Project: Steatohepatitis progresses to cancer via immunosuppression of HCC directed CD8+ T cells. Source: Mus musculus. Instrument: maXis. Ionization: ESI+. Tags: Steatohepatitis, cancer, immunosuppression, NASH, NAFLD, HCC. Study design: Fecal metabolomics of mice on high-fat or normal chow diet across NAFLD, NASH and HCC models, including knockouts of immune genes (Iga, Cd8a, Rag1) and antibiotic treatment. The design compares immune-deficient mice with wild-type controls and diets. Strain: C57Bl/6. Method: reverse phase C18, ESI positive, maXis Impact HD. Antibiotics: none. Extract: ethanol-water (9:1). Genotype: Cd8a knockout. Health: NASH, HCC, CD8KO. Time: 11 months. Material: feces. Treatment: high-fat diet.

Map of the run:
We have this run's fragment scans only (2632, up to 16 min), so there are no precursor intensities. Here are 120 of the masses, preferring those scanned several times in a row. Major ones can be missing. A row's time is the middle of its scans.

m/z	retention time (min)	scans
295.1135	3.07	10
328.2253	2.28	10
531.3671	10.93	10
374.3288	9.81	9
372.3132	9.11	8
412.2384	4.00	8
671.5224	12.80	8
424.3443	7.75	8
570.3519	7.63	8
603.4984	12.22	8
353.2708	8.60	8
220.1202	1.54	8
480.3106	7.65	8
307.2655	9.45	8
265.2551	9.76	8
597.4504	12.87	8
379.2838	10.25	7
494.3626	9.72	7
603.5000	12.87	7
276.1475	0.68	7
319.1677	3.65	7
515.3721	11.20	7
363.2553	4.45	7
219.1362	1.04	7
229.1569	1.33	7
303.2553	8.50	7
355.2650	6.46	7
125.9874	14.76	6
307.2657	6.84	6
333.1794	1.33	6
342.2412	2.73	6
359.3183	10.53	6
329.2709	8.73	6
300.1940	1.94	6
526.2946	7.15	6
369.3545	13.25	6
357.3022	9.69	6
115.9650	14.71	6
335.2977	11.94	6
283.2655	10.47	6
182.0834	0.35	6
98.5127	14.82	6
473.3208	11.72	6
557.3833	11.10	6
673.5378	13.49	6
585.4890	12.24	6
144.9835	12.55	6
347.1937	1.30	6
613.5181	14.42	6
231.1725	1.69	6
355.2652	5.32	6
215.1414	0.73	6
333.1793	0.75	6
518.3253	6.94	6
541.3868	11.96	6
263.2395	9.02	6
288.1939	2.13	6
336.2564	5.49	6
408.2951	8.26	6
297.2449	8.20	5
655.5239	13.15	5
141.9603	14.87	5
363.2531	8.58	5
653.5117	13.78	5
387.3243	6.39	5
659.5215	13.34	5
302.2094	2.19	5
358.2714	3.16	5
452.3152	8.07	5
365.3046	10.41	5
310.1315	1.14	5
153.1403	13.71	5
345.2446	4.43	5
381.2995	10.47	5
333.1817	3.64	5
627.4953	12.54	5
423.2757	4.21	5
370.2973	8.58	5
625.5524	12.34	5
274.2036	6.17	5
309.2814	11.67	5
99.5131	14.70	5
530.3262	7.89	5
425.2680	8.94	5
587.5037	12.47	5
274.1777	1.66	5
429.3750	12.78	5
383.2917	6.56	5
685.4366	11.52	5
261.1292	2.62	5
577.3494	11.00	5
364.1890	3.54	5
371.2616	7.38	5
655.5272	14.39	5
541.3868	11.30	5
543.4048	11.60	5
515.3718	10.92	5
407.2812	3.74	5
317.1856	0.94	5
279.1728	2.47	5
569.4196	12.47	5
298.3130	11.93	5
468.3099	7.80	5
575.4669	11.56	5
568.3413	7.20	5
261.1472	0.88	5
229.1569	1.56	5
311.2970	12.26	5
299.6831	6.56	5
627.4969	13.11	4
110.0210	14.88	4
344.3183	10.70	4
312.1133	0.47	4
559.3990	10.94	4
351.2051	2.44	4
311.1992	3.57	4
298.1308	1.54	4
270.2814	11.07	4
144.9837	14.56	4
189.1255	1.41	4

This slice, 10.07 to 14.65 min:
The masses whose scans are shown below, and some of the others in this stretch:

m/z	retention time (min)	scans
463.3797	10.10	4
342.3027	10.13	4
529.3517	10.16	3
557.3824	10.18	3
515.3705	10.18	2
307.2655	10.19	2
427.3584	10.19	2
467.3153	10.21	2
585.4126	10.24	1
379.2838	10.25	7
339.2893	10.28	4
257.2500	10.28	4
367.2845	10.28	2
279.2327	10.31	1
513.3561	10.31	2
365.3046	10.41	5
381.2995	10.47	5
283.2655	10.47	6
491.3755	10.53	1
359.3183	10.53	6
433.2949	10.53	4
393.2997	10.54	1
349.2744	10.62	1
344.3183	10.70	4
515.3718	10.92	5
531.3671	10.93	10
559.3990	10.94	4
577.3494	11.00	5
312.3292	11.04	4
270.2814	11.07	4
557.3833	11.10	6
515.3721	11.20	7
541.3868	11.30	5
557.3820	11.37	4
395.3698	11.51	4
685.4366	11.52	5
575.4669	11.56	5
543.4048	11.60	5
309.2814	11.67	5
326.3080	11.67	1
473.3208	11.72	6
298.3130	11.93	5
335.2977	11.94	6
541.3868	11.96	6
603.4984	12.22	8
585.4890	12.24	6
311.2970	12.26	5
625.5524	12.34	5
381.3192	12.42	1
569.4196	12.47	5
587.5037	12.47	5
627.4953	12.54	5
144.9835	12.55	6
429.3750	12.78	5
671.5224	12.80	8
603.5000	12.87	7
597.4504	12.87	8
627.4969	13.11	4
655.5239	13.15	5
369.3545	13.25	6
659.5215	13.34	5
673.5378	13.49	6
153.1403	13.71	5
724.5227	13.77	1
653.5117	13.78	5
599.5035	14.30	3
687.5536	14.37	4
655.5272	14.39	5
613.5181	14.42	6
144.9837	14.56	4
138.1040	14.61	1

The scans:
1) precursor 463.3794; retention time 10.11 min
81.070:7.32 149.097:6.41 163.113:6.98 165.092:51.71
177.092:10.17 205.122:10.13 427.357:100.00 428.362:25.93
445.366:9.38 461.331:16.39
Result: Tentatively Cc1c(C)c2c(c(C)c1O)CCC(C)(CCCC(C)CCCC(C)(O)CCCC(C)(C)O)O2 or a related isomer (C29H50O4, [M+H]+).
Peak assignments: 427.357 C29H47O2+ | 205.122 C13H17O2+ | 177.092 C11H13O2+ | 165.092 C10H13O2+ | 163.113 C11H15O+ | 149.097 C10H13O+ | 81.070 C6H9+
Structure candidates for C29H50O4 [M+H]+, most likely first: Cc1c(C)c2c(c(C)c1O)CCC(C)(CCCC(C)CCCC(C)(O)CCCC(C)(C)O)O2, p=0.37 | CC1=C(C)C(=O)C(CCC(C)(O)CCCC(C)CCCC(C)CCCC(C)(C)O)=C(C)C1=O, p=0.10 | Cc1c(C)c2c(c(C)c1O)CCC(C)(CCCC(C)CC(O)CC(C)CCCC(C)(C)O)O2, p=0.09 | Cc1c(C)c2c(c(C)c1O)CC(O)C(C)(CCCC(C)CCCC(C)CCCC(C)CO)O2 (in silico), p=0.04 | other, p=0.40

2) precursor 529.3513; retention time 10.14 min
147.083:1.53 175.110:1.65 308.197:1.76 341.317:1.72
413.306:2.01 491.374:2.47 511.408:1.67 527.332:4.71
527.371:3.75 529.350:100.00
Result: Best ion formula, uncertain: C30H50NaO6+. This scan alone may not settle the call.

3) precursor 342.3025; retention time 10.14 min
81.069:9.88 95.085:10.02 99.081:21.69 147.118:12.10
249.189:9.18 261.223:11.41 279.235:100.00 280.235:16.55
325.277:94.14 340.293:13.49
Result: A weak lead: FA 18:2;O ethyl ester, C20H36O3, [M+NH4]+.
Peak assignments: 325.277 C20H37O3+ | 279.235 C18H31O2+ | 261.223 C18H29O+ | 147.118 C11H15+ | 99.081 C6H11O+ | 95.085 C7H11+ | 81.069 C6H9+

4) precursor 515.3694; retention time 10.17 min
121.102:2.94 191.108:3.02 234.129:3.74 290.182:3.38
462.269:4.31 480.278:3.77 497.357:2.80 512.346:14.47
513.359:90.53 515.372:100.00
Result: Formula candidates: C27H51N2O7+ 0.23. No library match.

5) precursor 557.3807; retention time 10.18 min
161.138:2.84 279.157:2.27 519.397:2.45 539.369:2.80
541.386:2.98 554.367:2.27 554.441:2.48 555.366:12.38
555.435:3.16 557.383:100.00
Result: Mass differences fit H2O to 539.369. No formula scored well. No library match.

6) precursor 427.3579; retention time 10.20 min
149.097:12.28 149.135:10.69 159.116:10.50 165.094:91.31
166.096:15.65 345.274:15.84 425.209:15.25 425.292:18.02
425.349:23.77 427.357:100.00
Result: C29H47O2+; most likely C29H46O2 as [M+H]+. No structure assigned. This scan alone may not settle the call.
Peak assignments: 427.357 C29H47O2+ (precursor) | 165.094 C10H13O2+ | 149.097 C10H13O+

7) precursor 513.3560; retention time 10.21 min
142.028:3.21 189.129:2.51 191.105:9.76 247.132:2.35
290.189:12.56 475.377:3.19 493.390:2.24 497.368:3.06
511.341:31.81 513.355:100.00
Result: Best ion formula, uncertain: C30H50NaO5+. This scan alone may not settle the call.

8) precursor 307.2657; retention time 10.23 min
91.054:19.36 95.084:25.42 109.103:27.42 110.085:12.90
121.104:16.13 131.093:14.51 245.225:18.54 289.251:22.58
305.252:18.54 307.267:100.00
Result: Ion formula C20H35O2+; adduct and structure open.

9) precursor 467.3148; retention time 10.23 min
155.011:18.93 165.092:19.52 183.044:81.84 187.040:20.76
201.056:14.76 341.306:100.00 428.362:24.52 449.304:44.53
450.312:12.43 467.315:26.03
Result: C23H48O7P+; most likely C23H47O7P as [M+H]+. No structure assigned.
Peak assignments: 467.315 C23H48O7P+ (precursor) | 449.304 C23H46O6P+ | 341.306 C21H41O3+ | 165.092 C10H13O2+ | 155.011 C3H8O5P+
Structure candidates for C23H47O7P [M+H]+, most likely first: CCCCCCCCCCCCCCCCCC(=O)OCC(O)COP(=O)(O)OCC (in silico), p=0.15 | CCCCCCCCCCCCCCCCCC(=O)OCC(O)COP(=O)(OC)OC (in silico), p=0.06 | other, p=0.79

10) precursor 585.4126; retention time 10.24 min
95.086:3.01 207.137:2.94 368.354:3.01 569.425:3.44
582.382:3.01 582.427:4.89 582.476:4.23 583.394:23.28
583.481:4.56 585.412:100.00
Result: Formula candidates: C31H57N2O8+ 0.09. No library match.

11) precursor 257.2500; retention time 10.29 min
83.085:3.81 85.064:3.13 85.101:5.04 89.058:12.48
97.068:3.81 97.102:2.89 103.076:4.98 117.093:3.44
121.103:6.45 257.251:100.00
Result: Ion formula C16H33O2+; adduct and structure open.

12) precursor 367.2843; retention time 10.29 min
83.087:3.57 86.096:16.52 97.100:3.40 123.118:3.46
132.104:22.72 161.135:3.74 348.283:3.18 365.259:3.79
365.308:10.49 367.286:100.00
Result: Low-mass fragments fit 132.104 C6H14NO2+, 123.118 C9H15+, 86.096 C5H12N+, 83.087 C6H11+. No formula scored well. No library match.

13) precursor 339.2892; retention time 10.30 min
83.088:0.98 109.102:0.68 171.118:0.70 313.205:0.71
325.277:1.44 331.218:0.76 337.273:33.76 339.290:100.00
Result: Best ion formula, uncertain: C21H39O3+.

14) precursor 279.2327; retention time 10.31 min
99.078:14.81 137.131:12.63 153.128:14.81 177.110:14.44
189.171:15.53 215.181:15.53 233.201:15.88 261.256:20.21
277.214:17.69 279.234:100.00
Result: Ion formula C16H32NaO2+; adduct and structure open. Another ion of the same compound would help confirm this.

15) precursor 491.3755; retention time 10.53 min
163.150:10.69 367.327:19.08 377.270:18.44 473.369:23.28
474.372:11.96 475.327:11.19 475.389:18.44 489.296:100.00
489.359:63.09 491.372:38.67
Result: Best ion formula, uncertain: C30H51O5+.

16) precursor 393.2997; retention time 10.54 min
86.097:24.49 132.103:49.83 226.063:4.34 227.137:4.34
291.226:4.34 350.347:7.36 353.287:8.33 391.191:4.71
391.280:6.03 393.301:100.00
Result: Low-mass fragments fit 86.097 C5H12N+. No formula scored well. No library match.

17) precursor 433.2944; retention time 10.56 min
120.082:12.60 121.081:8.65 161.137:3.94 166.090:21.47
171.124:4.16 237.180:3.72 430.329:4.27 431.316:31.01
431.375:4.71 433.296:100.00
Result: Low-mass fragments fit 120.082 C8H10N+. No formula scored well. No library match.

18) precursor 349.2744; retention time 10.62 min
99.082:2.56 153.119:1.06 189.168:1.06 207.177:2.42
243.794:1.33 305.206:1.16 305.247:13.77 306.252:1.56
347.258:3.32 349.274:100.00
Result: C20H38NaO3+; most likely C20H38O3 as [M+Na]+. No structure assigned. Another ion of the same compound would help confirm this.
Peak assignments: 349.274 C20H38NaO3+ (precursor) | 207.177 C14H23O+ | 99.082 C6H11O+

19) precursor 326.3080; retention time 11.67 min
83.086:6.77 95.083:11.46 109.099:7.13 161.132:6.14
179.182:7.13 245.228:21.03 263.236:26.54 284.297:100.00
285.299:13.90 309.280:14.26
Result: Ion formula C20H40NO2+; adduct and structure open.
Peak assignments: 309.280 C20H37O2+ | 284.297 C18H38NO+ | 245.228 C18H29+ | 179.182 C13H23+ | 83.086 C6H11+

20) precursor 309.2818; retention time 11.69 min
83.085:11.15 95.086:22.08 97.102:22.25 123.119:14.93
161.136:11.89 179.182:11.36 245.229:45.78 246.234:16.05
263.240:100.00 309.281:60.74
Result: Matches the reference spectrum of FA 18:2 ethyl ester: C20H36O2, ion [M+H]+. Double-bond position and branching are not determined.
Peak assignments: 309.281 C20H37O2+ (precursor) | 263.240 C18H31O+ | 245.229 C18H29+ | 123.119 C9H15+ | 97.102 C7H13+ | 95.086 C7H11+ | 83.085 C6H11+

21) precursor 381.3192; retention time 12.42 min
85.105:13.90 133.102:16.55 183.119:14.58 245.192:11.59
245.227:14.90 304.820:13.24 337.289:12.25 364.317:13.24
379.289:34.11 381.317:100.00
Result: Low-mass fragments fit 133.102 C10H13+. No formula scored well. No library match.

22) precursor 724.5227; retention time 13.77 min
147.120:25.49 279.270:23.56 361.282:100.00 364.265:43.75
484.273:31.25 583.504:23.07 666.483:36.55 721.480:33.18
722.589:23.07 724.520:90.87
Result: Mass differences fit C2H8NO4P to 583.504. No formula scored well. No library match.

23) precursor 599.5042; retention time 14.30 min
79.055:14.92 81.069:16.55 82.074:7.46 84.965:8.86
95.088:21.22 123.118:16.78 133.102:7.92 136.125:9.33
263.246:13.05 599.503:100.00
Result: Low-mass fragments fit 133.102 C10H13+, 123.118 C9H15+, 79.055 C6H7+. No formula scored well. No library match.

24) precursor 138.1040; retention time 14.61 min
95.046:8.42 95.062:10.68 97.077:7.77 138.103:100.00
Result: Ion formula C7H12N3+; adduct and structure open.
Peak assignments: 138.103 C7H12N3+ (precursor) | 97.077 C5H9N2+ | 95.062 C5H7N2+

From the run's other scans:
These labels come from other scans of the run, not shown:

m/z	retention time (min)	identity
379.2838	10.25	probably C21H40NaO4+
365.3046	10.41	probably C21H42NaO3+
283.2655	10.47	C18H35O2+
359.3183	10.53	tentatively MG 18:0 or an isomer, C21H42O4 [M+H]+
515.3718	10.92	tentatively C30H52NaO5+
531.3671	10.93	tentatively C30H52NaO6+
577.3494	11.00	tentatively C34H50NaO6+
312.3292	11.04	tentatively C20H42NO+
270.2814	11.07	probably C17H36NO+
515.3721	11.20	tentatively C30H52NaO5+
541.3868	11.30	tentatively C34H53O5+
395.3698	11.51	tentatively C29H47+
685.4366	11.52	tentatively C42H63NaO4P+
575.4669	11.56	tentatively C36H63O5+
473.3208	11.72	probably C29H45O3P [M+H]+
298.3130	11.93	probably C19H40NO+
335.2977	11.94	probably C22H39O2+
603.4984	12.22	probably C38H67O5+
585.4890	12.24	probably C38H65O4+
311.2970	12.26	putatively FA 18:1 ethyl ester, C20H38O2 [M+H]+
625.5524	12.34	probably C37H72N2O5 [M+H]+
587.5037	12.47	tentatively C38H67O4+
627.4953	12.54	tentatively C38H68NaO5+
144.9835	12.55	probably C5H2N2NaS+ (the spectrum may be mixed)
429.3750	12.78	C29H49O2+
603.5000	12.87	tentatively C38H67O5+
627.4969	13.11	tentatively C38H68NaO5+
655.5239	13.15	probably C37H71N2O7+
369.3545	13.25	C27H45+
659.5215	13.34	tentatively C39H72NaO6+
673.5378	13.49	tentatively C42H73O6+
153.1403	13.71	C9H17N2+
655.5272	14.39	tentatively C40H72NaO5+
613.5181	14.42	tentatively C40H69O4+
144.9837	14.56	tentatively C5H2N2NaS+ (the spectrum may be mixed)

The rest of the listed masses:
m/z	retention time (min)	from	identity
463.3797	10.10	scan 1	tentatively Cc1c(C)c2c(c(C)c1O)CCC(C)(CCCC(C)CCCC(C)(O)CCCC(C)(C)O)O2 or an isomer, C29H50O4 [M+H]+
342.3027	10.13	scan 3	tentatively FA 18:2;O ethyl ester, C20H36O3 [M+NH4]+
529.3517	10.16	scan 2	tentatively C30H50NaO6+
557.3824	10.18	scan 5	unknown
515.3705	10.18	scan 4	unknown
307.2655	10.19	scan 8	probably C20H35O2+
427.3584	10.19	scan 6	probably C29H46O2 [M+H]+
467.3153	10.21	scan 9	probably C23H47O7P [M+H]+
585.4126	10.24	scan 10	unknown
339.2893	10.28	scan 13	tentatively C21H39O3+
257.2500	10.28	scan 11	probably C16H33O2+
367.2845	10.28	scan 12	unknown
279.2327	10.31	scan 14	probably C16H32NaO2+
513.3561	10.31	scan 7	tentatively C30H50NaO5+
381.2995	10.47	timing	probably [M+Na]+ of the molecule that gives 359.3183 (tentatively MG 18:0 or an isomer)
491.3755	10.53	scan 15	tentatively C30H51O5+
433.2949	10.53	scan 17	unknown
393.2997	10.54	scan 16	unknown
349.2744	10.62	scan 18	probably C20H38O3 [M+Na]+
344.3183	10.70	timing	probably [M+NH4]+ of the molecule that gives 349.2744 (C20H38O3)
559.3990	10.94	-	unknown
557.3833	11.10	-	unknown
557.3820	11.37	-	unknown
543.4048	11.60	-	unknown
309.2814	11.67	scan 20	putatively FA 18:2 ethyl ester, C20H36O2 [M+H]+
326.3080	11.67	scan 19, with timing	probably [M+NH4]+ of the molecule that gives 309.2814 (putatively FA 18:2 ethyl ester)
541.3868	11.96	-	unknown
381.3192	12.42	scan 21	unknown
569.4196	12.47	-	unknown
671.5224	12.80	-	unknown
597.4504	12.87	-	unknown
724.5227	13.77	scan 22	unknown
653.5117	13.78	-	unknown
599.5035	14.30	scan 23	unknown
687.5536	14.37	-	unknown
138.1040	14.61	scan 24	C7H12N3+

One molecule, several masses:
- At 10.53 min, 2 masses probably come from one molecule, tentatively MG 18:0 or an isomer (C21H42O4): 359.3183 [M+H]+ and 381.2995 [M+Na]+.
- At 10.62 min, 2 masses probably come from one molecule, C20H38O3: 349.2744 [M+Na]+ and 344.3183 [M+NH4]+.
- At 11.67 min, 2 masses probably come from one molecule, putatively FA 18:2 ethyl ester (C20H36O2): 309.2814 [M+H]+ and 326.3080 [M+NH4]+.